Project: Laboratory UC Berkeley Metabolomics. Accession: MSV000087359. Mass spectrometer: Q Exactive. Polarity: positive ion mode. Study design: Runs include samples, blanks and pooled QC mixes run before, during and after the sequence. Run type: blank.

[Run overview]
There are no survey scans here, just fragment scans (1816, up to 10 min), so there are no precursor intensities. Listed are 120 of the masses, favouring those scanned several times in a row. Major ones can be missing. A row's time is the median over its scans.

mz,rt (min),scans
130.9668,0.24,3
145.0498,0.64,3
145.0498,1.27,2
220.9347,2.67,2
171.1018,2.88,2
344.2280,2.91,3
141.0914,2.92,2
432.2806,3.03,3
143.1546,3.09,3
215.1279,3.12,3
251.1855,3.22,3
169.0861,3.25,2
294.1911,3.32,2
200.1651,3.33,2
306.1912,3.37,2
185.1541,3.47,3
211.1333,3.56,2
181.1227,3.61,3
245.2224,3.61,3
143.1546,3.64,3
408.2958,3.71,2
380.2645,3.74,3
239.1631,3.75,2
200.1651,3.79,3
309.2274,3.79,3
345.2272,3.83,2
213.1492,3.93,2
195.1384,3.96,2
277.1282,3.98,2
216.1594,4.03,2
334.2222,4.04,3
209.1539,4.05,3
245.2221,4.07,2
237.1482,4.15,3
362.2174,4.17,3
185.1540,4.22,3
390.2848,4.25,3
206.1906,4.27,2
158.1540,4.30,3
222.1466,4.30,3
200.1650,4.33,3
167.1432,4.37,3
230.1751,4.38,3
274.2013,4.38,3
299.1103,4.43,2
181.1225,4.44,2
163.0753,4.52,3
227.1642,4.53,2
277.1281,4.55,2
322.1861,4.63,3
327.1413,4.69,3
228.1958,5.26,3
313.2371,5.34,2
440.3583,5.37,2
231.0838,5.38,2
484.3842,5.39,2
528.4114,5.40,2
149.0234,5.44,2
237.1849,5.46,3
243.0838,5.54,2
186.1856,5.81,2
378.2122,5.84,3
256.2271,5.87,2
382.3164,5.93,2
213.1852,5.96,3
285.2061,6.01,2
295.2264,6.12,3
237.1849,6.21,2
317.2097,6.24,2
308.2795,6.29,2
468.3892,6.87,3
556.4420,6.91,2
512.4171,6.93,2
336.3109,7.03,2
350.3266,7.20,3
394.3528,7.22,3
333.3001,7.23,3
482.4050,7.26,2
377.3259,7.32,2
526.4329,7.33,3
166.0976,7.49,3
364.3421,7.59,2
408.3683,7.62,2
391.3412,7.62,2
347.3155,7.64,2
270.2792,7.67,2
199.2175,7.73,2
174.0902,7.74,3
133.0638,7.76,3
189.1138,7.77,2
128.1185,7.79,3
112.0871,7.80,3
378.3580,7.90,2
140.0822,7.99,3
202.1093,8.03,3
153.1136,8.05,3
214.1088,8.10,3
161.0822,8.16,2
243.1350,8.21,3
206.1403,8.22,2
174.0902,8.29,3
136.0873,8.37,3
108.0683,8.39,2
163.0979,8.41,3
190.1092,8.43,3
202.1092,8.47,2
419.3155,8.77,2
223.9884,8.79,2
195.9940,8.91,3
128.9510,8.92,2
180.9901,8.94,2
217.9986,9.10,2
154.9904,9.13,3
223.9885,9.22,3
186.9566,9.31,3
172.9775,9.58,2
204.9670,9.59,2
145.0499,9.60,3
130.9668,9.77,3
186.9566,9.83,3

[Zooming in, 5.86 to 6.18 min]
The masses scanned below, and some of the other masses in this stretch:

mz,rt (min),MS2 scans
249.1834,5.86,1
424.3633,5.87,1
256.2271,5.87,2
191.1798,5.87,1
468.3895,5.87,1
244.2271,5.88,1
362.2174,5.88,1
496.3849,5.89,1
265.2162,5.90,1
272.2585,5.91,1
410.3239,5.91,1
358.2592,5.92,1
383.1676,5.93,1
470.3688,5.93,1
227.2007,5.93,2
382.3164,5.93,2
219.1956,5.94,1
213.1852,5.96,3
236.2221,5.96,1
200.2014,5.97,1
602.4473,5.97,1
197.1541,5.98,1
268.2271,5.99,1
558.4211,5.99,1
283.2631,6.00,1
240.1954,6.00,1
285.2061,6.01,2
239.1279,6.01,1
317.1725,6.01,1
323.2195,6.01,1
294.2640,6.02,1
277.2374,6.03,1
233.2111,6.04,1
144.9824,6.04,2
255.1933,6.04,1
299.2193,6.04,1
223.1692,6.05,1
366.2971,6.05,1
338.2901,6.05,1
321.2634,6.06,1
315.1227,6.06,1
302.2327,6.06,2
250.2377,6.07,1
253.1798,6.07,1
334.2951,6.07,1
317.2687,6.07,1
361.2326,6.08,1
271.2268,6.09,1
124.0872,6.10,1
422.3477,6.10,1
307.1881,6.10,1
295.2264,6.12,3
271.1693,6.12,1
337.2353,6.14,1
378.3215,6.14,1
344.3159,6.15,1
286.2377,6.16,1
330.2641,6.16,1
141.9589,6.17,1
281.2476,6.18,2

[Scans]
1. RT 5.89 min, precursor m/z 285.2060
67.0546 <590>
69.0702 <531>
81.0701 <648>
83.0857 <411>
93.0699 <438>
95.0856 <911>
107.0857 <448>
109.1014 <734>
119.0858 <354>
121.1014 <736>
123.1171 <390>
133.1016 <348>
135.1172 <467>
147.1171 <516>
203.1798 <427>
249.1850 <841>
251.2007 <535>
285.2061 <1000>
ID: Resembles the [M+H]+ spectrum of Neodihydroprotolichesterinic acid (CC1C(=O)OC(CCCCCCCCCC(C)(C)C)C1C(=O)O, m/z 327.2530); the precursor differs by -C3H6. (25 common, 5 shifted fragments) Likely C16H28O4, observed as [M+H]+. The link is tentative.

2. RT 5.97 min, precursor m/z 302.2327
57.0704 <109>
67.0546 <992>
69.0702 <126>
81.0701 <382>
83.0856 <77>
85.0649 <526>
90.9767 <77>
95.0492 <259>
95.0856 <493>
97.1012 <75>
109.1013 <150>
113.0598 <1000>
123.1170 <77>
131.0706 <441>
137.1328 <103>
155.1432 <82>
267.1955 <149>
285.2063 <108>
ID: Comes out with scan 1, and together they fit one molecule, C16H28O4, as [M+H]+ there and [M+NH4]+ here. That would make the ion C16H32NO4+.

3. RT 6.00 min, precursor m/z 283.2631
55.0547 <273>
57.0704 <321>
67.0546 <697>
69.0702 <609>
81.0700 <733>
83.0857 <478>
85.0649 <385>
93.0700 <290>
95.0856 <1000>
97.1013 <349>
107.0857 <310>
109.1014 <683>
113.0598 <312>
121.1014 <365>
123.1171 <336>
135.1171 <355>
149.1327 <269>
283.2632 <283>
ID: Likely formula C18H34O2 ([M+H]+, ion C18H35O2+). (p = 0.80)

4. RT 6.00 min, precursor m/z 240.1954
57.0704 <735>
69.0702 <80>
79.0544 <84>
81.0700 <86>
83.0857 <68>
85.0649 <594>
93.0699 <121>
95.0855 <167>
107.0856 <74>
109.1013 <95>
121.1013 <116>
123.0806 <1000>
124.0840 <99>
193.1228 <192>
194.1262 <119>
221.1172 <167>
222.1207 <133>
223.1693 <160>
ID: Likely formula C14H22O2 ([M+NH4]+, ion C14H26NO2+). (p = 0.97)

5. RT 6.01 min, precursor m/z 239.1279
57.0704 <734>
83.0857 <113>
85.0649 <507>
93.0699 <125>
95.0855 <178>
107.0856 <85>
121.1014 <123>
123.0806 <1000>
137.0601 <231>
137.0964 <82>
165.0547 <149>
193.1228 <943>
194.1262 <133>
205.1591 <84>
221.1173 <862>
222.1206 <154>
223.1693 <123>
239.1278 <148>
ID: Likely formula C13H18O4 ([M+H]+, ion C13H19O4+). (p = 0.99)

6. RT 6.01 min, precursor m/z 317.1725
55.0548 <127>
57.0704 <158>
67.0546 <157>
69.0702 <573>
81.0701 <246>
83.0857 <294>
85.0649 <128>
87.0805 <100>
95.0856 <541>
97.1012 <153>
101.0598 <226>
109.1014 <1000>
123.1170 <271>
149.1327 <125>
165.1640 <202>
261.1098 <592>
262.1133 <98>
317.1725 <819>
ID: Likely formula C17H26O4 ([M+Na]+, ion C17H26NaO4+). (p = 0.73)

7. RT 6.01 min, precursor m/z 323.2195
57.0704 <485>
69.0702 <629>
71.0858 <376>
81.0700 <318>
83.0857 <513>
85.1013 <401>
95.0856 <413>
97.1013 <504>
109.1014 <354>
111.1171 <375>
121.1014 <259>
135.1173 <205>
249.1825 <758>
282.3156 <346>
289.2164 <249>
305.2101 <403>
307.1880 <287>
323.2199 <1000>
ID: Best ion formula, uncertain: C17H32NaO4+. The call may need more than this one scan. (p = 0.54)

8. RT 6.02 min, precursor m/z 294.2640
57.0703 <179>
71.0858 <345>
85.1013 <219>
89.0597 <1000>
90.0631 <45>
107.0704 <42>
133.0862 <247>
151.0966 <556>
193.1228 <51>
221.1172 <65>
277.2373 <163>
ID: Likely formula C15H32O4 ([M+NH4]+, ion C15H36NO4+). (p = 0.99). Likely class: Organooxygen compounds.
Possible structures for C15H32O4 [M+NH4]+ (probability): 2-[2-(2-nonoxyethoxy)ethoxy]ethanol, CCCCCCCCCOCCOCCOCCO, p=0.49 | 2-[2-[2-(7-methyloctoxy)ethoxy]ethoxy]ethanol, CC(C)CCCCCCOCCOCCOCCO, p=0.04 | 2-[2-[2-(6-methyloctoxy)ethoxy]ethoxy]ethanol, CCC(C)CCCCCOCCOCCOCCO, p=0.04 | not listed, p=0.43

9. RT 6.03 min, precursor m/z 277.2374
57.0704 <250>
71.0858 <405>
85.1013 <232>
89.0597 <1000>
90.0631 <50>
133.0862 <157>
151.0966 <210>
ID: Comes out with scan 8, and together they fit one molecule, C15H32O4, as [M+NH4]+ there and [M+H]+ here. The ion is then C15H33O4+.

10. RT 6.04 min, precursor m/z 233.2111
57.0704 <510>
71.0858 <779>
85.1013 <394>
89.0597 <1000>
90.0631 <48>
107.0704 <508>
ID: Ion formula C13H29O3+; adduct and structure open. (p = 1.00)

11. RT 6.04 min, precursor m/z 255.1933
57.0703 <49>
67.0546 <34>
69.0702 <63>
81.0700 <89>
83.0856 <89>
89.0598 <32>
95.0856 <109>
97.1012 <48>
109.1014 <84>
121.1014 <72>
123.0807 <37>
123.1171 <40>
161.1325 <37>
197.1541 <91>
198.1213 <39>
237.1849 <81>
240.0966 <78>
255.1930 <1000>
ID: Likely formula C13H28O3 ([M+Na]+, ion C13H28NaO3+). (p = 0.90) Likely class: Organooxygen compounds. This ion alone may not settle the call.

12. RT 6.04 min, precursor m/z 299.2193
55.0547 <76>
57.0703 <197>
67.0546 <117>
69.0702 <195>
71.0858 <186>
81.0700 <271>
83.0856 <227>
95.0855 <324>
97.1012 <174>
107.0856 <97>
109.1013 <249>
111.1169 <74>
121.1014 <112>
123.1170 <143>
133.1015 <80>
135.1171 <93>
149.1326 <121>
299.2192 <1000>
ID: Comes out with scan 8, and the two masses fit one molecule, C15H32O4, as [M+NH4]+ there and [M+Na]+ here. That would make the ion C15H32NaO4+.

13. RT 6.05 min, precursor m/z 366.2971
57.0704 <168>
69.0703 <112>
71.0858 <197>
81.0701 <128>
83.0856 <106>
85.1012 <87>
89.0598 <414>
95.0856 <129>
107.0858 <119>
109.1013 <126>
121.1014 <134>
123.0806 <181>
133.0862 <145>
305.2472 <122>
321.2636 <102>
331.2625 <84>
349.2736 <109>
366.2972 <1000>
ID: Small ions: 133.0862 C6H13O3+, 123.0806 C8H11O+, 89.0598 C4H9O2+, 71.0858 C5H11+, 57.0704 C4H9+. Often a marker: 133.0862 (polyethylene glycol unit), 89.0598 (polyethylene glycol unit); isomers are possible.

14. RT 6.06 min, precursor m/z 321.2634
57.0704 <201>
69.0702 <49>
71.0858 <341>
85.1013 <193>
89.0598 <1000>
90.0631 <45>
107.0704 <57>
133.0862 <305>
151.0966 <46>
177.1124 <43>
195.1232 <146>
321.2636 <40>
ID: Likely formula C17H36O5 ([M+H]+, ion C17H37O5+). (p = 0.96) Likely class: Organooxygen compounds.

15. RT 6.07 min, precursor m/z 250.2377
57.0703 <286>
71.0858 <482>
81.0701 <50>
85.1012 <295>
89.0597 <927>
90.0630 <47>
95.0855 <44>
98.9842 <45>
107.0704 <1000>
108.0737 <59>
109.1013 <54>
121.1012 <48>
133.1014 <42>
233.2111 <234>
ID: Elutes with scan 11, and together they fit one molecule, C13H28O3, as [M+Na]+ there and [M+NH4]+ here. The ion is then C13H32NO3+.
Possible structures for C13H28O3 [M+NH4]+ (probability): 2-(2-nonoxyethoxy)ethanol, CCCCCCCCCOCCOCCO, p=0.41 | 2-[2-(7-methyloctoxy)ethoxy]ethanol, CC(C)CCCCCCOCCOCCO, p=0.09 | 2-[2-(6-methyloctoxy)ethoxy]ethanol, CCC(C)CCCCCOCCOCCO, p=0.04 | not listed, p=0.46

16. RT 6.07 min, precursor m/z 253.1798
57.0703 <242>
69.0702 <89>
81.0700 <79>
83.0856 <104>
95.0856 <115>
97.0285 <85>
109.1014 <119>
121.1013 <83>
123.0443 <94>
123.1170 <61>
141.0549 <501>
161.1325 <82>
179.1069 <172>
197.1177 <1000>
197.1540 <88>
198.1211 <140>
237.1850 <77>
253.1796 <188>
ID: Likely formula C15H24O3 ([M+H]+, ion C15H25O3+). (p = 0.88)

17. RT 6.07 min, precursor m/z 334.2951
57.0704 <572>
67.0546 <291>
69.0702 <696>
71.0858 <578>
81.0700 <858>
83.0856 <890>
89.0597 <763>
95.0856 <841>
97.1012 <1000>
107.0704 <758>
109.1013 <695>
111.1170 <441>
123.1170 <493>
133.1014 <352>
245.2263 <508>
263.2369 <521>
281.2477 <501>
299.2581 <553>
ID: [M+NH4]+ of C18H36O4. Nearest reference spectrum 9,10-Dihydroxystearic acid, CCCCCCCCC(O)C(O)CCCCCCCC(=O)O; the fit is partial, so an isomer is as likely. In shorthand, FA 18:0;O2. The spectrum does not place double bonds or branches.

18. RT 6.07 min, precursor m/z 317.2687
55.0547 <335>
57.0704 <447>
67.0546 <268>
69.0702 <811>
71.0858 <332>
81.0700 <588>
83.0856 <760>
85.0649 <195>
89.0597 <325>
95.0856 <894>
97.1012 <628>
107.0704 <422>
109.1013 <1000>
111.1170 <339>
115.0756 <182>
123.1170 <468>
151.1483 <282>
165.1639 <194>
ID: Elutes with scan 17, and the two masses fit one molecule, C18H36O4, as [M+NH4]+ there and [M+H]+ here. The ion is then C18H37O4+.
Possible structures for C18H36O4 [M+H]+ (probability): 2,4-dihydroxyhexadecyl acetate, CCCCCCCCCCCCC(O)CC(O)COC(C)=O, p=0.14 | not listed, p=0.86

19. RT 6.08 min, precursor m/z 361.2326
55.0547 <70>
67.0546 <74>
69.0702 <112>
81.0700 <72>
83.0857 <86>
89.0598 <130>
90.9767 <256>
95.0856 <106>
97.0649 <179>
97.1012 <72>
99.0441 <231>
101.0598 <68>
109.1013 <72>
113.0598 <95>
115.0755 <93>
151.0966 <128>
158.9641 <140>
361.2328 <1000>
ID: Appears at about the same time as scan 17, and together they fit one molecule, C18H36O4, as [M+NH4]+ there and [M+2Na-H]+ here. Without that clue: Small ions: 151.0966 C6H15O4+, 99.0441 C5H7O2+, 97.0649 C6H9O+, 89.0598 C4H9O2+, 69.0702 C5H9+. Often a marker: 89.0598 (polyethylene glycol unit); isomers are possible.

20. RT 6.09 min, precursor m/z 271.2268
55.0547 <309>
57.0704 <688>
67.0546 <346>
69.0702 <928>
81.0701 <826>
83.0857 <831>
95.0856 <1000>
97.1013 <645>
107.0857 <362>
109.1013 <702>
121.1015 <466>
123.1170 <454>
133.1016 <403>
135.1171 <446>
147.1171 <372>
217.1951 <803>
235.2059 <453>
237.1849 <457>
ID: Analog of 12-Hydroxy lauric acid (O=C(O)CCCCCCCCCCCO); mass difference +54.0470, +C4H6. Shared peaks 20, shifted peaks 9. Formula C16H30O3, [M+H]+. The link is tentative.

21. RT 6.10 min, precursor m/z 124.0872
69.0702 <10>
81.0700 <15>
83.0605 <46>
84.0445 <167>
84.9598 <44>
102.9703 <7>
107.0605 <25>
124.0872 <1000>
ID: Best ion formula, uncertain: C6H10N3+.

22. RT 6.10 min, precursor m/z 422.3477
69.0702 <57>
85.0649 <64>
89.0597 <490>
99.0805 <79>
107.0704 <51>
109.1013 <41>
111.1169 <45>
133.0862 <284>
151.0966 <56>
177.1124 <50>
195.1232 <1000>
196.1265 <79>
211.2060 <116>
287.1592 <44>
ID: Likely formula C22H44O6 ([M+NH4]+, ion C22H48NO6+). (p = 0.94)

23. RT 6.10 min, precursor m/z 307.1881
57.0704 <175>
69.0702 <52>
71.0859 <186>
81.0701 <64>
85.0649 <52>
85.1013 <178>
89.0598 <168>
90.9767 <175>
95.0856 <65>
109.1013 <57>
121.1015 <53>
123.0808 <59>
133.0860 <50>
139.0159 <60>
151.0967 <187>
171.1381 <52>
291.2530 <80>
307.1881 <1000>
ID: Likely formula C16H28O4 ([M+Na]+, ion C16H28NaO4+). This ion alone may not settle the call. (p = 0.92)

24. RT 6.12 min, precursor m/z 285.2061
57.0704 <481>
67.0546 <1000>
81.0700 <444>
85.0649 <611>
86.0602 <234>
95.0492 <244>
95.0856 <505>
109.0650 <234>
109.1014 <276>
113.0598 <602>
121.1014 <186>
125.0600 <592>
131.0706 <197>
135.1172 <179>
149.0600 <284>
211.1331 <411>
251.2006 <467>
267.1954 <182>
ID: Ion formula C16H29O4+; adduct and structure open. (p = 0.99)

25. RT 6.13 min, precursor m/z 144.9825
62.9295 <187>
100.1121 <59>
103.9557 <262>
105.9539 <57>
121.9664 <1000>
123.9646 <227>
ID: Likely inorganic or metal-containing ion. (p = 0.80)

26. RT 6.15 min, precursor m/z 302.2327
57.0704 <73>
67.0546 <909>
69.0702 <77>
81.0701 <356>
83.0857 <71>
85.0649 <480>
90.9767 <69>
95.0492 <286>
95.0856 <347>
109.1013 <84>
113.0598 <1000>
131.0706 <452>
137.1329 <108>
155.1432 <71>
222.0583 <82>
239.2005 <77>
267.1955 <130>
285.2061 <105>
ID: This mass peaks at the same time as that of scan 1, and together they fit one molecule, C16H28O4, as [M+H]+ there and [M+NH4]+ here. The ion is then C16H32NO4+.

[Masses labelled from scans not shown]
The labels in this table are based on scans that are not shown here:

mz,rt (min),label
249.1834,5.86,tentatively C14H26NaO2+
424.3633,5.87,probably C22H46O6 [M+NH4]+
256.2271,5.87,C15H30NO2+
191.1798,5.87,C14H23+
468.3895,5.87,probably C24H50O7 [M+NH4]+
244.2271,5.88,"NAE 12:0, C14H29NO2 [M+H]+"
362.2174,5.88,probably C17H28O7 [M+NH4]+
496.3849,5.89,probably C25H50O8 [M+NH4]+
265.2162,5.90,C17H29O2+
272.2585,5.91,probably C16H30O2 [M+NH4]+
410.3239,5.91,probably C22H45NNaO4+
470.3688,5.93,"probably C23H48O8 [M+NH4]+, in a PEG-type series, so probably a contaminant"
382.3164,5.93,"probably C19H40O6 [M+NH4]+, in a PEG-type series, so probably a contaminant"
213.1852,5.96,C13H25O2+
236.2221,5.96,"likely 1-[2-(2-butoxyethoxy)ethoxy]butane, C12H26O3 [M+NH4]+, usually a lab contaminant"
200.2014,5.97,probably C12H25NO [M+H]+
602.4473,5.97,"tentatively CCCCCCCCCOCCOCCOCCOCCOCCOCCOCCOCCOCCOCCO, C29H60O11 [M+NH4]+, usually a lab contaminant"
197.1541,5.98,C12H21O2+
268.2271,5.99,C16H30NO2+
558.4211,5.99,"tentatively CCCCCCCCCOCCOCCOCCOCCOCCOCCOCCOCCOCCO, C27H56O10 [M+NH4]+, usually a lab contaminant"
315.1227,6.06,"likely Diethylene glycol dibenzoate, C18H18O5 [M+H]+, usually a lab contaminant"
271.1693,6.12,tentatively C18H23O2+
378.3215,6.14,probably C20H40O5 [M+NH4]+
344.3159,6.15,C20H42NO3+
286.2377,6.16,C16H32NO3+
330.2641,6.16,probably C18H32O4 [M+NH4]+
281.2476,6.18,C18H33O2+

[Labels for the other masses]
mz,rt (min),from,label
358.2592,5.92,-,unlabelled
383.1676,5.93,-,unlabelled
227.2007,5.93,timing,probably [M+H-NH3]+ of the molecule that gives 244.2271 (NAE 12:0)
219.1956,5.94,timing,"probably [M+H]+ of the molecule that gives 236.2221 (likely 1-[2-(2-butoxyethoxy)ethoxy]butane), usually a lab contaminant"
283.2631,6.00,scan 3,probably C18H34O2 [M+H]+
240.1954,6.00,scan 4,probably C14H22O2 [M+NH4]+
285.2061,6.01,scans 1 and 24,probably C16H28O4 [M+H]+
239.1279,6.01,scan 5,probably C13H18O4 [M+H]+
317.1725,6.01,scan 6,probably C17H26O4 [M+Na]+
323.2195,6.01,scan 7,tentatively C17H32NaO4+
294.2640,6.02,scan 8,"probably C15H32O4 [M+NH4]+, in a PEG-type series, so probably a contaminant"
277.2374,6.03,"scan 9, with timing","probably [M+H]+ of the molecule that gives 294.2640 (C15H32O4), in a PEG-type series, so probably a contaminant"
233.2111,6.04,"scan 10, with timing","probably [M+H]+ of the molecule that gives 250.2377 (C13H28O3), in a PEG-type series, so probably a contaminant"
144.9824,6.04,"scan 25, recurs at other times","probably an inorganic or metal-containing ion (perhaps background, or a peak's tail)"
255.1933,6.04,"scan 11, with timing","probably [M+Na]+ of the molecule that gives 250.2377 (C13H28O3), in a PEG-type series, so probably a contaminant"
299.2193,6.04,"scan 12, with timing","probably [M+Na]+ of the molecule that gives 294.2640 (C15H32O4), in a PEG-type series, so probably a contaminant"
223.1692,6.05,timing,probably [M+H]+ of the molecule that gives 240.1954 (C14H22O2)
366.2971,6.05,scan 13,unlabelled
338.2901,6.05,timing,probably [M+NH4]+ of the molecule that gives 321.2634 (C17H36O5)
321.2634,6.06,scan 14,probably C17H36O5 [M+H]+
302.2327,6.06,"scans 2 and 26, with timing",probably [M+NH4]+ of the molecule that gives 285.2061 (C16H28O4)
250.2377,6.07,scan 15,"probably C13H28O3 [M+NH4]+, in a PEG-type series, so probably a contaminant"
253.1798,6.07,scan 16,probably C15H24O3 [M+H]+
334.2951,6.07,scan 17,"tentatively 9,10-Dihydroxystearic acid or an isomer, C18H36O4 [M+NH4]+"
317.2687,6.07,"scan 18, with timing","probably [M+H]+ of the molecule that gives 334.2951 (tentatively 9,10-Dihydroxystearic acid or an isomer)"
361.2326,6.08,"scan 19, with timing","probably [M+2Na-H]+ of the molecule that gives 334.2951 (tentatively 9,10-Dihydroxystearic acid or an isomer)"
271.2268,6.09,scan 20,probably C16H30O3 [M+H]+
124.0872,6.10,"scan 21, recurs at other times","tentatively C6H10N3+ (perhaps background, or a peak's tail)"
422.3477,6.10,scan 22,probably C22H44O6 [M+NH4]+
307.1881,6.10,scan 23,probably C16H28O4 [M+Na]+
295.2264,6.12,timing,probably [M+H-H2O]+ of the molecule that gives 330.2641 (C18H32O4)
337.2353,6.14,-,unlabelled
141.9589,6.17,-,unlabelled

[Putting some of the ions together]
- At 5.88 min, 2 masses probably come from one molecule, NAE 12:0 (C14H29NO2): 244.2271 [M+H]+ and 227.2007 [M+H-NH3]+.
- At 5.96 min, 2 masses probably come from one molecule, likely 1-[2-(2-butoxyethoxy)ethoxy]butane (C12H26O3), usually a lab contaminant: 236.2221 [M+NH4]+ and 219.1956 [M+H]+.
- At 6.00 min, 2 masses probably come from one molecule, C14H22O2: 240.1954 [M+NH4]+ and 223.1692 [M+H]+.
- At 6.01 min, 2 masses probably come from one molecule, C16H28O4: 285.2061 [M+H]+ and 302.2327 [M+NH4]+.
- At 6.02 min, 3 masses probably come from one molecule, C15H32O4, in a PEG-type series, so probably a contaminant: 294.2640 [M+NH4]+, 277.2374 [M+H]+ and 299.2193 [M+Na]+.
- At 6.06 min, 2 masses probably come from one molecule, C17H36O5: 321.2634 [M+H]+ and 338.2901 [M+NH4]+.
- At 6.07 min, 3 masses probably come from one molecule, C13H28O3, in a PEG-type series, so probably a contaminant: 250.2377 [M+NH4]+, 233.2111 [M+H]+ and 255.1933 [M+Na]+.
- At 6.07 min, 3 masses probably come from one molecule, tentatively 9,10-Dihydroxystearic acid or an isomer (C18H36O4): 334.2951 [M+NH4]+, 317.2687 [M+H]+ and 361.2326 [M+2Na-H]+.
- At 6.16 min, 2 masses probably come from one molecule, C18H32O4: 330.2641 [M+NH4]+ and 295.2264 [M+H-H2O]+.